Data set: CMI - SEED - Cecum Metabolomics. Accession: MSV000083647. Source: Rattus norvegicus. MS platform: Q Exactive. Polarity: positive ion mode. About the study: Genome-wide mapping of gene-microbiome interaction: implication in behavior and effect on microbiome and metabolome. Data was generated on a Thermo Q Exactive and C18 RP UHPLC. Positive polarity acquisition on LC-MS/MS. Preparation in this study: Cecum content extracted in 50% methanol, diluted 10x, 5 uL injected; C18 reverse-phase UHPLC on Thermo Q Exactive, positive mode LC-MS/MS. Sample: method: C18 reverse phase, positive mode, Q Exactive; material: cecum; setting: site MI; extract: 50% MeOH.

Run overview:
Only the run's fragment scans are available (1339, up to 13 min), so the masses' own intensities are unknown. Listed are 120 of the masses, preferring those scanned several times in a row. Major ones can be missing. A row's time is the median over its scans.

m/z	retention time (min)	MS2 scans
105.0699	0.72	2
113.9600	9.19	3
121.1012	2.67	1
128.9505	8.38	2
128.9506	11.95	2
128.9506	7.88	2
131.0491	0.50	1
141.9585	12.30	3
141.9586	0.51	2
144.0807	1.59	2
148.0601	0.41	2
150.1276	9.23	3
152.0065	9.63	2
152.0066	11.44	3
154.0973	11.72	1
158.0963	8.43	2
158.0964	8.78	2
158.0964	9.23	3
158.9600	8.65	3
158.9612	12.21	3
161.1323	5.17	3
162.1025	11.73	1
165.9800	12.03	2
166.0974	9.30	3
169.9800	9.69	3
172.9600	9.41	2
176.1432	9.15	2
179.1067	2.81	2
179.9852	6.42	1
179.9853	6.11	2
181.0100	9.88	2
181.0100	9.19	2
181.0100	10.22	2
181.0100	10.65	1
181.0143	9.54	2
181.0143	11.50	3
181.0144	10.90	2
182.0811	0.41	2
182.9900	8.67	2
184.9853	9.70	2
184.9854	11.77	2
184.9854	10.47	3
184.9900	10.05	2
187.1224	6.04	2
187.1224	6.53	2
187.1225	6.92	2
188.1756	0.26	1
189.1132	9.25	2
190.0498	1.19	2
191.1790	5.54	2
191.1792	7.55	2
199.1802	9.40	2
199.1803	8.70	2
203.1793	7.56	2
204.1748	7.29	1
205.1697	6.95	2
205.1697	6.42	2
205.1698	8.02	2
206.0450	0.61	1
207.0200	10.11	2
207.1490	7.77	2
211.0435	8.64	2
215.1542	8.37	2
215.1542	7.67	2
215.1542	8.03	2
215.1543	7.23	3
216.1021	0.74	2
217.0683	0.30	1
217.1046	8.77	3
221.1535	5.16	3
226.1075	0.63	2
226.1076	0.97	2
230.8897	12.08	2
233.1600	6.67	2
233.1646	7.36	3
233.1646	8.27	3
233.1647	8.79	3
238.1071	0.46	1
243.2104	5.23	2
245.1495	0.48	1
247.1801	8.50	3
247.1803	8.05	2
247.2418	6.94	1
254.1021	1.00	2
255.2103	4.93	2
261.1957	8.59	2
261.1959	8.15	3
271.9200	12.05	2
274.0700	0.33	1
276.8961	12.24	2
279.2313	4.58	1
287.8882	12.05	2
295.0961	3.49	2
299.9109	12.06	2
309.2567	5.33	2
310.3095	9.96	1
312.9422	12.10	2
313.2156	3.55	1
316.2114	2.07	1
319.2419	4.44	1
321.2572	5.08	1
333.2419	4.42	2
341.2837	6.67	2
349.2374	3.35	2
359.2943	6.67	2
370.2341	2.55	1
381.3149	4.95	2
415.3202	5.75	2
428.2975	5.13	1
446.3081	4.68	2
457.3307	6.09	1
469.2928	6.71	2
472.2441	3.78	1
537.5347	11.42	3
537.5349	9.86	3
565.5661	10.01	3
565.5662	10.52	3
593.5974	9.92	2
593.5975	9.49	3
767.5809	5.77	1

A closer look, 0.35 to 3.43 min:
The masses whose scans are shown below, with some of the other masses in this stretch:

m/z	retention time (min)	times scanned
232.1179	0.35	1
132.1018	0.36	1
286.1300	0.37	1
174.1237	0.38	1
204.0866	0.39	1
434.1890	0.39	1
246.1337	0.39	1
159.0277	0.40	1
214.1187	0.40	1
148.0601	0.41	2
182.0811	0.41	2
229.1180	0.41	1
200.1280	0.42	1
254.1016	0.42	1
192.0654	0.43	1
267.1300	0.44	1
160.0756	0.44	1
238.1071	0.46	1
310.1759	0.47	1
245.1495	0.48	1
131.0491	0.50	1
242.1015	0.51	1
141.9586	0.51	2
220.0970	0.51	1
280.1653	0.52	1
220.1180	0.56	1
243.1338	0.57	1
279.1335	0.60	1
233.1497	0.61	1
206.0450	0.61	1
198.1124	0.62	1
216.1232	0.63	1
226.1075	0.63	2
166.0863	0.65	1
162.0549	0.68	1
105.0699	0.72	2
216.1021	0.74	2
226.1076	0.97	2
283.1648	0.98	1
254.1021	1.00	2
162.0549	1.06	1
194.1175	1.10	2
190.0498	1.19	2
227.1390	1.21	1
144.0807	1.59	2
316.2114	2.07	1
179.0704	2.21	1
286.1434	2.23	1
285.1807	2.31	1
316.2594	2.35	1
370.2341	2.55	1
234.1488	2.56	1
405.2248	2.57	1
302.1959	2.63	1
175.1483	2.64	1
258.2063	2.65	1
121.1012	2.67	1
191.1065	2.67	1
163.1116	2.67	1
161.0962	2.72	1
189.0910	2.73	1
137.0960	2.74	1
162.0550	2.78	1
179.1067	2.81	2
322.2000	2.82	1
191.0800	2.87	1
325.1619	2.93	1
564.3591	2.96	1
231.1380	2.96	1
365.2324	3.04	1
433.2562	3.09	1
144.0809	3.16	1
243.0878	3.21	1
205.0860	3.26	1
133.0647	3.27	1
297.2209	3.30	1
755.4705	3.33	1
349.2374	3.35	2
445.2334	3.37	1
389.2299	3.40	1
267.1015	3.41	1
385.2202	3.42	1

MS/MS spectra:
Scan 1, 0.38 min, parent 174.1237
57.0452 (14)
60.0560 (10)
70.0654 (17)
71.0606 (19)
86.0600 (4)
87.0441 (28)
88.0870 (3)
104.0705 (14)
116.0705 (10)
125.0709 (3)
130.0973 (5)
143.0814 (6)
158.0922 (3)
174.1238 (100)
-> C7H16N3O2+; most likely C7H15N3O2 as [M+H]+. No structure assigned. Confidence 0.93. Likely class: Carboxylic acids and derivatives.
Chance of each structure for C7H15N3O2 [M+H]+: CN=C(NC)NCCCC(=O)O (in silico), p=0.21; other, p=0.79

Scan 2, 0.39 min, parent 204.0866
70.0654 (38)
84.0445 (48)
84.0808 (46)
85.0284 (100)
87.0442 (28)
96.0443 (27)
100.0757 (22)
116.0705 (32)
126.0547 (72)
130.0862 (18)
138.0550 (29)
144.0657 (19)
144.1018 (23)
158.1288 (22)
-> The ion is C8H14NO5+. Confidence 0.99.

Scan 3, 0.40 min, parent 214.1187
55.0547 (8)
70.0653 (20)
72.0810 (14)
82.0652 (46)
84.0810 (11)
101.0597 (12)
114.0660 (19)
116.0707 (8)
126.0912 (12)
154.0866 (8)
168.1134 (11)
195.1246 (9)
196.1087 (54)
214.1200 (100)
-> The ion is C9H16N3O3+. Confidence 0.99.

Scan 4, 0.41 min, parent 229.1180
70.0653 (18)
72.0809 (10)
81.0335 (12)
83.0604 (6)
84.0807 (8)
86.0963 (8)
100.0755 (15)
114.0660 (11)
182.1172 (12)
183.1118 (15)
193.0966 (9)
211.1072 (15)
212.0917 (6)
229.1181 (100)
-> The ion is C10H17N2O4+. Confidence 0.99.

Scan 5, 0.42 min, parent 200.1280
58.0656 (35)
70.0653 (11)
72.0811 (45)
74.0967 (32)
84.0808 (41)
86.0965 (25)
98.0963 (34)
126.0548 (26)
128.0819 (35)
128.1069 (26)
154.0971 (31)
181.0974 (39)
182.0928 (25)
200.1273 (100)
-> The ion is C10H18NO3+. Confidence 0.99.

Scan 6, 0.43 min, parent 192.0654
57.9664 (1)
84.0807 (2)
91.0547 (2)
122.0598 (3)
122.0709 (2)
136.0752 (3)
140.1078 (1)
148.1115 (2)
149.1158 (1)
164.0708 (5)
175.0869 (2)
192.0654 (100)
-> Peaks explained: 164.0708 C9H10NO2+, 136.0752 C8H10NO+, 122.0598 C7H8NO+. The ion is C10H10NO3+. Confidence 0.94.
Chance of each structure for C10H9NO3 [M+H]+: 2-methyl-3-oxo-4H-1,4-benzoxazine-7-carbaldehyde, CC1Oc2cc(C=O)ccc2NC1=O, p=0.17; 7-amino-4-methyl-4H-chromene-2,3-dione, CC1C(=O)C(=O)Oc2cc(N)ccc21, p=0.05; 4-amino-5,7-dimethyl-2-benzofuran-1,3-dione, Cc1cc(C)c2c(c1N)C(=O)OC2=O, p=0.04; other, p=0.74

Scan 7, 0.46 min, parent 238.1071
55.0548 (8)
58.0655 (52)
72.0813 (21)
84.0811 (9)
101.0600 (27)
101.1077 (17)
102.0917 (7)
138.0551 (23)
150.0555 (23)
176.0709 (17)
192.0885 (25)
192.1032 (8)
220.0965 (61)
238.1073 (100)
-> C12H16NO4+; most likely C12H15NO4 as [M+H]+. No structure assigned. Confidence 0.91.
Chance of each structure for C12H15NO4 [M+H]+: 4-(4-carboxybutylamino)benzoic acid, O=C(O)CCCCNc1ccc(C(=O)O)cc1, p=0.16; other, p=0.84

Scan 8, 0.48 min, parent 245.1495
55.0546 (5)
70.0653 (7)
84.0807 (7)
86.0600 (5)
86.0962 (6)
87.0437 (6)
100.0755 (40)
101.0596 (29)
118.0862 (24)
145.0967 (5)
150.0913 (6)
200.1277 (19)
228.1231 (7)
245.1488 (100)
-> The ion is C11H21N2O4+. Confidence 1.00. Likely class: Carboxylic acids and derivatives.

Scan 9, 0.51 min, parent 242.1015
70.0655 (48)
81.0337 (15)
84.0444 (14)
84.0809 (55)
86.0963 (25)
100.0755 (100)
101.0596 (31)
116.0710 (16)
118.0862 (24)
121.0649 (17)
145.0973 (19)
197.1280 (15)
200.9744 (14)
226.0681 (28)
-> Assigned ions: 101.0596 C5H9O2+, 100.0755 C5H10NO+, 84.0809 C5H10N+, 70.0655 C4H8N+. The ion is C11H16NO5+. Confidence 0.93. Likely class: Carboxylic acids and derivatives.
Chance of each structure for C11H15NO5 [M+H]+: O=C(O)CC=CCC(=O)N1CCCC1C(=O)O (in silico), p=0.09; 2-[[(2E,4E)-hexa-2,4-dienoyl]amino]pentanedioic acid, CC=CC=CC(=O)NC(CCC(=O)O)C(=O)O, p=0.06; other, p=0.85

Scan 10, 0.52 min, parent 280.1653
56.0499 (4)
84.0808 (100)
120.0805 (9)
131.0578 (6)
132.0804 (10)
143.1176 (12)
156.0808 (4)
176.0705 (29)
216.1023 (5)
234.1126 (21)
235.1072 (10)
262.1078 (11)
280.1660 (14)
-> The ion is C14H22N3O3+. Confidence 0.98.

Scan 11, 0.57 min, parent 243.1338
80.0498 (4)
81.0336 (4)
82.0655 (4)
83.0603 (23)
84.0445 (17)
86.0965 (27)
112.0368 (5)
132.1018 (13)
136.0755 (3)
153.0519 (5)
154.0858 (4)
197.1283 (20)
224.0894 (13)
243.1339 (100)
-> Assigned ions: 86.0965 C5H12N+, 83.0603 C4H7N2+. The ion is C11H19N2O4+. Confidence 1.00. Likely class: Carboxylic acids and derivatives.

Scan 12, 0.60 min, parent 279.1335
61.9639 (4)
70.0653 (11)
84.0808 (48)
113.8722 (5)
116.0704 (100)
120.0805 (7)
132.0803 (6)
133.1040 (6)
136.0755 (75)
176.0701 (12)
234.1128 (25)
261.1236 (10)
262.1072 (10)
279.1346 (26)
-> Level 3: C14H18N2O4 | [M+H]+ | tyrosyl-proline or isomer | NC(Cc1ccc(O)cc1)C(=O)N1CCCC1C(=O)O. Class: Carboxylic acids and derivatives.

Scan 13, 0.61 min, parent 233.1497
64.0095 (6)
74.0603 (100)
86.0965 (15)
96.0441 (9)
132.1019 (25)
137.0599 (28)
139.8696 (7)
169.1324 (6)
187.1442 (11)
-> Fragment formulas: 137.0599 C8H9O2+, 132.1019 C6H14NO2+, 86.0965 C5H12N+, 74.0603 C3H8NO+. C10H21N2O4+; most likely C10H20N2O4 as [M+H]+. No structure assigned. Confidence 0.98. Likely class: Carboxylic acids and derivatives.

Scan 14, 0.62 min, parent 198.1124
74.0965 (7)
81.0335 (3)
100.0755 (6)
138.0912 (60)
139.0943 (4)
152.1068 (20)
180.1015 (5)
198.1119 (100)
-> The ion is C10H16NO3+. Confidence 1.00.

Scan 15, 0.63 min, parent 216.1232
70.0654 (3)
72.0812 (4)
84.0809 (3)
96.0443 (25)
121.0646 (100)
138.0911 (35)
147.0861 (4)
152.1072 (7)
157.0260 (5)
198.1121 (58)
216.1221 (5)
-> Peaks explained: 198.1121 C10H16NO3+, 152.1072 C9H14NO+, 138.0911 C8H12NO+, 121.0646 C8H9O+, 96.0443 C5H6NO+. C10H18NO4+; most likely C10H17NO4 as [M+H]+. No structure assigned. Confidence 0.86.

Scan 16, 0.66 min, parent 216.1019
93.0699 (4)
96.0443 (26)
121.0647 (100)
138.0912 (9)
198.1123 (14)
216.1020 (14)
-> Fragments: 121.0647 C8H9O+, 96.0443 C5H6NO+. Best ion formula, uncertain: C13H14NO2+. Confidence 0.88.

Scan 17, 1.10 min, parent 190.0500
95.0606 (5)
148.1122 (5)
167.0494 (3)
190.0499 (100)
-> Best ion formula, uncertain: C10H8NO3+. This scan alone may not settle the call.

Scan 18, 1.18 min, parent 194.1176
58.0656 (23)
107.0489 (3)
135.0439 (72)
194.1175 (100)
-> Precursor loses C3H9N to 135.0439. [M]+ of C11H16NO2; best candidate, uncertain: (4-carboxyphenyl)methyl-trimethylazanium, C[N+](C)(C)Cc1ccc(C(=O)O)cc1. Confidence 0.58.
Chance of each structure for C11H16NO2 [M]+: (4-carboxyphenyl)methyl-trimethylazanium, C[N+](C)(C)Cc1ccc(C(=O)O)cc1, p=0.58; (3-carboxyphenyl)methyl-trimethylazanium, C[N+](C)(C)Cc1cccc(C(=O)O)c1, p=0.06; other, p=0.36

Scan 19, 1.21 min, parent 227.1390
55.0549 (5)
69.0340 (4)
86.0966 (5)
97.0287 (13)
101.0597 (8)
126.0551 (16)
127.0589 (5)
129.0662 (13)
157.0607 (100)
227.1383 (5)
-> [M+H]+ of C11H18N2O3; best candidate, uncertain: pentobarbital, CCCC(C)C1(CC)C(=O)NC(=O)NC1=O. Confidence 0.62.
Chance of each structure for C11H18N2O3 [M+H]+: pentobarbital, CCCC(C)C1(CC)C(=O)NC(=O)NC1=O, p=0.62; Amobarbital, CCC1(CCC(C)C)C(=O)N=C(O)NC1=O, p=0.14; 5-ethyl-5-pentan-3-yl-1,3-diazinane-2,4,6-trione, CCC(CC)C1(CC)C(=O)NC(=O)NC1=O, p=0.08; other, p=0.16

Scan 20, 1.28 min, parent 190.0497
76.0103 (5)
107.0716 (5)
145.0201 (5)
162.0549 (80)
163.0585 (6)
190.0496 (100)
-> C10H8NO3+; most likely C10H7NO3 as [M+H]+. No structure assigned. Confidence 0.90.
Chance of each structure for C10H7NO3 [M+H]+: Kynurenic acid, O=C(O)c1cc(=O)c2ccccc2[nH]1, p=0.41; (8-hydroxyquinolin-2-yl) formate, O=COc1ccc2cccc(O)c2n1, p=0.05; other, p=0.54

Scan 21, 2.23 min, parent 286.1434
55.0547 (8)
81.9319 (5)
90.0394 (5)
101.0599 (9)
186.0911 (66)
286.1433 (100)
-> The ion is C17H20NO3+. Confidence 1.00.

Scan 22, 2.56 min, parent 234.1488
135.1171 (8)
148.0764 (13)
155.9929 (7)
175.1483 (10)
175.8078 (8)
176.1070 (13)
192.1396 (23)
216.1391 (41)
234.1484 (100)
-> The ion is C14H20NO2+. Confidence 0.99.

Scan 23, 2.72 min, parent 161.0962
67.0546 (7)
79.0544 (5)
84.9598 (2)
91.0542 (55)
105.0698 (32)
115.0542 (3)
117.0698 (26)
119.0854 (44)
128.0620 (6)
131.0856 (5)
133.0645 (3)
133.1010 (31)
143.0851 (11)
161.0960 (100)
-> Fragments: 133.1010 C10H13+, 119.0854 C9H11+, 105.0698 C8H9+, 91.0542 C7H7+. The ion is C11H13O+. Confidence 1.00.

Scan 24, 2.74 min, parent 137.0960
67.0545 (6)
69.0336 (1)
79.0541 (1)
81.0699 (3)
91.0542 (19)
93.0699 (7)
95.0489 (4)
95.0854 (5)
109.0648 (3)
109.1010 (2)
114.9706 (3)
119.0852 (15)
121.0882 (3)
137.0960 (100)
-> The ion is C9H13O+. Confidence 1.00.

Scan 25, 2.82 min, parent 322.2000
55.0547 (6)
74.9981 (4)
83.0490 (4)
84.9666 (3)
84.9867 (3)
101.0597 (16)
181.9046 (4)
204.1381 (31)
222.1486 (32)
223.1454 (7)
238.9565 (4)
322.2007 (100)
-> The ion is C18H28NO4+. Confidence 1.00.

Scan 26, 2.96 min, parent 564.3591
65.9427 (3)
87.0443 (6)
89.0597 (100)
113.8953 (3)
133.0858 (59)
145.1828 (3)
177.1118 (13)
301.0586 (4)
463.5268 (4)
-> C24H50O13, seen as [M+NH4]+; assigned to dodecaethylene glycol, OCCOCCOCCOCCOCCOCCOCCOCCOCCOCCOCCOCCO. Confidence 0.96. Likely class: Organooxygen compounds.
Chance of each structure for C24H50O13 [M+NH4]+: dodecaethylene glycol, OCCOCCOCCOCCOCCOCCOCCOCCOCCOCCOCCOCCO, p=0.96; other, p=0.04

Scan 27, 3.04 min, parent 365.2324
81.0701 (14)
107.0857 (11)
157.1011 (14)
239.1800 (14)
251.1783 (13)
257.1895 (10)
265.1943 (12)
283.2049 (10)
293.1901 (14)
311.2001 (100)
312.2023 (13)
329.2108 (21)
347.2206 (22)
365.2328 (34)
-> C21H33O5+; most likely C21H32O5 as [M+H]+. No structure assigned. Confidence 0.86.
Chance of each structure for C21H32O5 [M+H]+: 3a,11b,21-Trihydroxy-20-oxo-5b-pregnan-18-al, CC12CCC(O)CC1CCC1C2C(O)CC2(C=O)C(C(=O)CO)CCC12, p=0.27; Tetrahydrocortisone, CC12CCC(O)CC1CCC1C2C(=O)CC2(C)C1CCC2(O)C(=O)CO, p=0.16; Tetrahydroaldosterone, CC12CCC(O)CC1CCC1C2C2CC3(C(O)O2)C(C(=O)CO)CCC13, p=0.05; other, p=0.52

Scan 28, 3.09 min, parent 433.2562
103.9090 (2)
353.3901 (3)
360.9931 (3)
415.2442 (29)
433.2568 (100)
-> The ion is C23H38NaO6+. Confidence 0.92.
Chance of each structure for C23H38O6 [M+Na]+: Australifunginol, CCCCCCC(C)C1=C(O)C(=O)C2C(O)C(C)CC(O)C2C1(C)C(=O)CCO, p=0.24; other, p=0.76

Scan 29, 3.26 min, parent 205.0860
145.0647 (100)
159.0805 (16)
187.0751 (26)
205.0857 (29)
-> The ion is C12H13O3+. Confidence 1.00.

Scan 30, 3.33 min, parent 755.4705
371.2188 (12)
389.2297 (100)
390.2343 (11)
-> Fragments: 389.2297 C21H34NaO5+, 371.2188 C21H32NaO4+. The ion is C42H68NaO10+. Confidence 0.95. Likely class: Fatty Acyls.

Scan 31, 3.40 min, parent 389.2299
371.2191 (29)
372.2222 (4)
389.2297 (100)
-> Precursor loses H2O to 371.2191. [M+Na]+ of C21H34O5; best candidate, uncertain: Arbaprostil, CCCCCC(C)(O)C=CC1C(O)CC(=O)C1CC=CCCCC(=O)O. Confidence 0.65. Likely class: Fatty Acyls.
Chance of each structure for C21H34O5 [M+Na]+: Arbaprostil, CCCCCC(C)(O)C=CC1C(O)CC(=O)C1CC=CCCCC(=O)O, p=0.65; Prostaglandin E2 methyl ester, CCCCCC(O)C=CC1C(O)CC(=O)C1CC=CCCCC(=O)OC, p=0.04; CCCCCC(O)C=CC1C(CCCCCCC(=O)O)=C(C=O)CC1O, p=0.03; other, p=0.28

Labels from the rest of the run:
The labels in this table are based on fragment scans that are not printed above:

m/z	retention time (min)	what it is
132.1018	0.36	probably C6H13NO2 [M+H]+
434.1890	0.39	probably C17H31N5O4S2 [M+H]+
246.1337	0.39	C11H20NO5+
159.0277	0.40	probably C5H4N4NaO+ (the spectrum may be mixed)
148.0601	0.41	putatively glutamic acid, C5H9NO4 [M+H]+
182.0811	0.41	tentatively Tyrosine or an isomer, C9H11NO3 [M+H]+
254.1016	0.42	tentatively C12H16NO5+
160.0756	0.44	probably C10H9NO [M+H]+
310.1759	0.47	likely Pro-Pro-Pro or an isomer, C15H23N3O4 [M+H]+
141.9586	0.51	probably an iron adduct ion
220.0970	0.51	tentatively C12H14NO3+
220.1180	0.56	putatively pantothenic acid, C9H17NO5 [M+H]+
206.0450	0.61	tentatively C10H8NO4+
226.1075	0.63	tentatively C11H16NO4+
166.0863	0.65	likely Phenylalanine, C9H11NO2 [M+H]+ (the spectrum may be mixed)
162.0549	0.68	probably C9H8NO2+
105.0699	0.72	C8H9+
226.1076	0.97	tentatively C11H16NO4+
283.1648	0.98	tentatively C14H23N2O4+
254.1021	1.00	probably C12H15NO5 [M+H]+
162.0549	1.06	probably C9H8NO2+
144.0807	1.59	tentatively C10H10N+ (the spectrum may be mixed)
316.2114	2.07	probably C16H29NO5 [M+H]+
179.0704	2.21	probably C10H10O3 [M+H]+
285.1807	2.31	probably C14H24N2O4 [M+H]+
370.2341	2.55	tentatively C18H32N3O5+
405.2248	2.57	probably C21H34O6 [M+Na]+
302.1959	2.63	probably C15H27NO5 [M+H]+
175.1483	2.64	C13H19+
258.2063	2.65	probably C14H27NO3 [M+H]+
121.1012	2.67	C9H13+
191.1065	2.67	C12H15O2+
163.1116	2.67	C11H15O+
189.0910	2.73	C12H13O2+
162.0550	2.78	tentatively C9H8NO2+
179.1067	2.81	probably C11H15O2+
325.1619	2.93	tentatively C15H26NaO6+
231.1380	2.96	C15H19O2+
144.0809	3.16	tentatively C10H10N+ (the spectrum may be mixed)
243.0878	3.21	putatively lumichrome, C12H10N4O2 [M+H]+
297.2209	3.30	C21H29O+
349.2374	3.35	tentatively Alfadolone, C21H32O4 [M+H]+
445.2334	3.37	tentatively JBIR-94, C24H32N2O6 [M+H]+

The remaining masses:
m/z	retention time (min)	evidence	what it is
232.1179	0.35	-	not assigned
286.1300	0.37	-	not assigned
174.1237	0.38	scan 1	probably C7H15N3O2 [M+H]+
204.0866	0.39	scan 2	C8H14NO5+
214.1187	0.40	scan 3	C9H16N3O3+
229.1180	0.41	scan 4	C10H17N2O4+
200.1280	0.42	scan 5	C10H18NO3+
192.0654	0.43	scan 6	C10H10NO3+
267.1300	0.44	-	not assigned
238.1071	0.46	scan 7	probably C12H15NO4 [M+H]+
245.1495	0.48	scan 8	C11H21N2O4+
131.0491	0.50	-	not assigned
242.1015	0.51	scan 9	C11H16NO5+
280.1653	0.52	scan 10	C14H22N3O3+
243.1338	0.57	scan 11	C11H19N2O4+
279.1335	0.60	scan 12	tentatively tyrosyl-proline or an isomer, C14H18N2O4 [M+H]+
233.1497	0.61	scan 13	probably C10H20N2O4 [M+H]+
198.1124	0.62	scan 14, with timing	probably [M+H-H2O]+ of the molecule that gives 216.1232 (C10H17NO4)
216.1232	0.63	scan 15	probably C10H17NO4 [M+H]+
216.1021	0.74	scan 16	tentatively C13H14NO2+
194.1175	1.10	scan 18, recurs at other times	tentatively (4-carboxyphenyl)methyl-trimethylazanium, C11H16NO2 [M]+, usually a lab contaminant (perhaps background, or a peak's tail)
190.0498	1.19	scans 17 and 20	probably C10H7NO3 [M+H]+
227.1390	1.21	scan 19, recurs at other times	tentatively pentobarbital, C11H18N2O3 [M+H]+ (perhaps background, or a peak's tail)
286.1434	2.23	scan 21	C17H20NO3+
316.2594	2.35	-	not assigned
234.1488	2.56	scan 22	C14H20NO2+
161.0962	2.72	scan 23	C11H13O+
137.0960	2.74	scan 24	C9H13O+
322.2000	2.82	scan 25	C18H28NO4+
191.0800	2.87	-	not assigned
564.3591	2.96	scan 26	dodecaethylene glycol, C24H50O13 [M+NH4]+, usually a lab contaminant
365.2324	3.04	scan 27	probably C21H32O5 [M+H]+
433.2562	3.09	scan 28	C23H38NaO6+
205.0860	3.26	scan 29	C12H13O3+
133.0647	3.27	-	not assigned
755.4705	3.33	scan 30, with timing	probably [2M+Na]+ of the molecule that gives 389.2299 (tentatively Arbaprostil)
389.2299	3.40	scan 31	tentatively Arbaprostil, C21H34O5 [M+Na]+
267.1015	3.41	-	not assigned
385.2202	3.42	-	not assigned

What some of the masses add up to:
- At 0.63 min, 2 masses probably come from one molecule, C10H17NO4: 216.1232 [M+H]+ and 198.1124 [M+H-H2O]+.
- At 3.40 min, 2 masses probably come from one molecule, tentatively Arbaprostil (C21H34O5): 389.2299 [M+Na]+ and 755.4705 [2M+Na]+.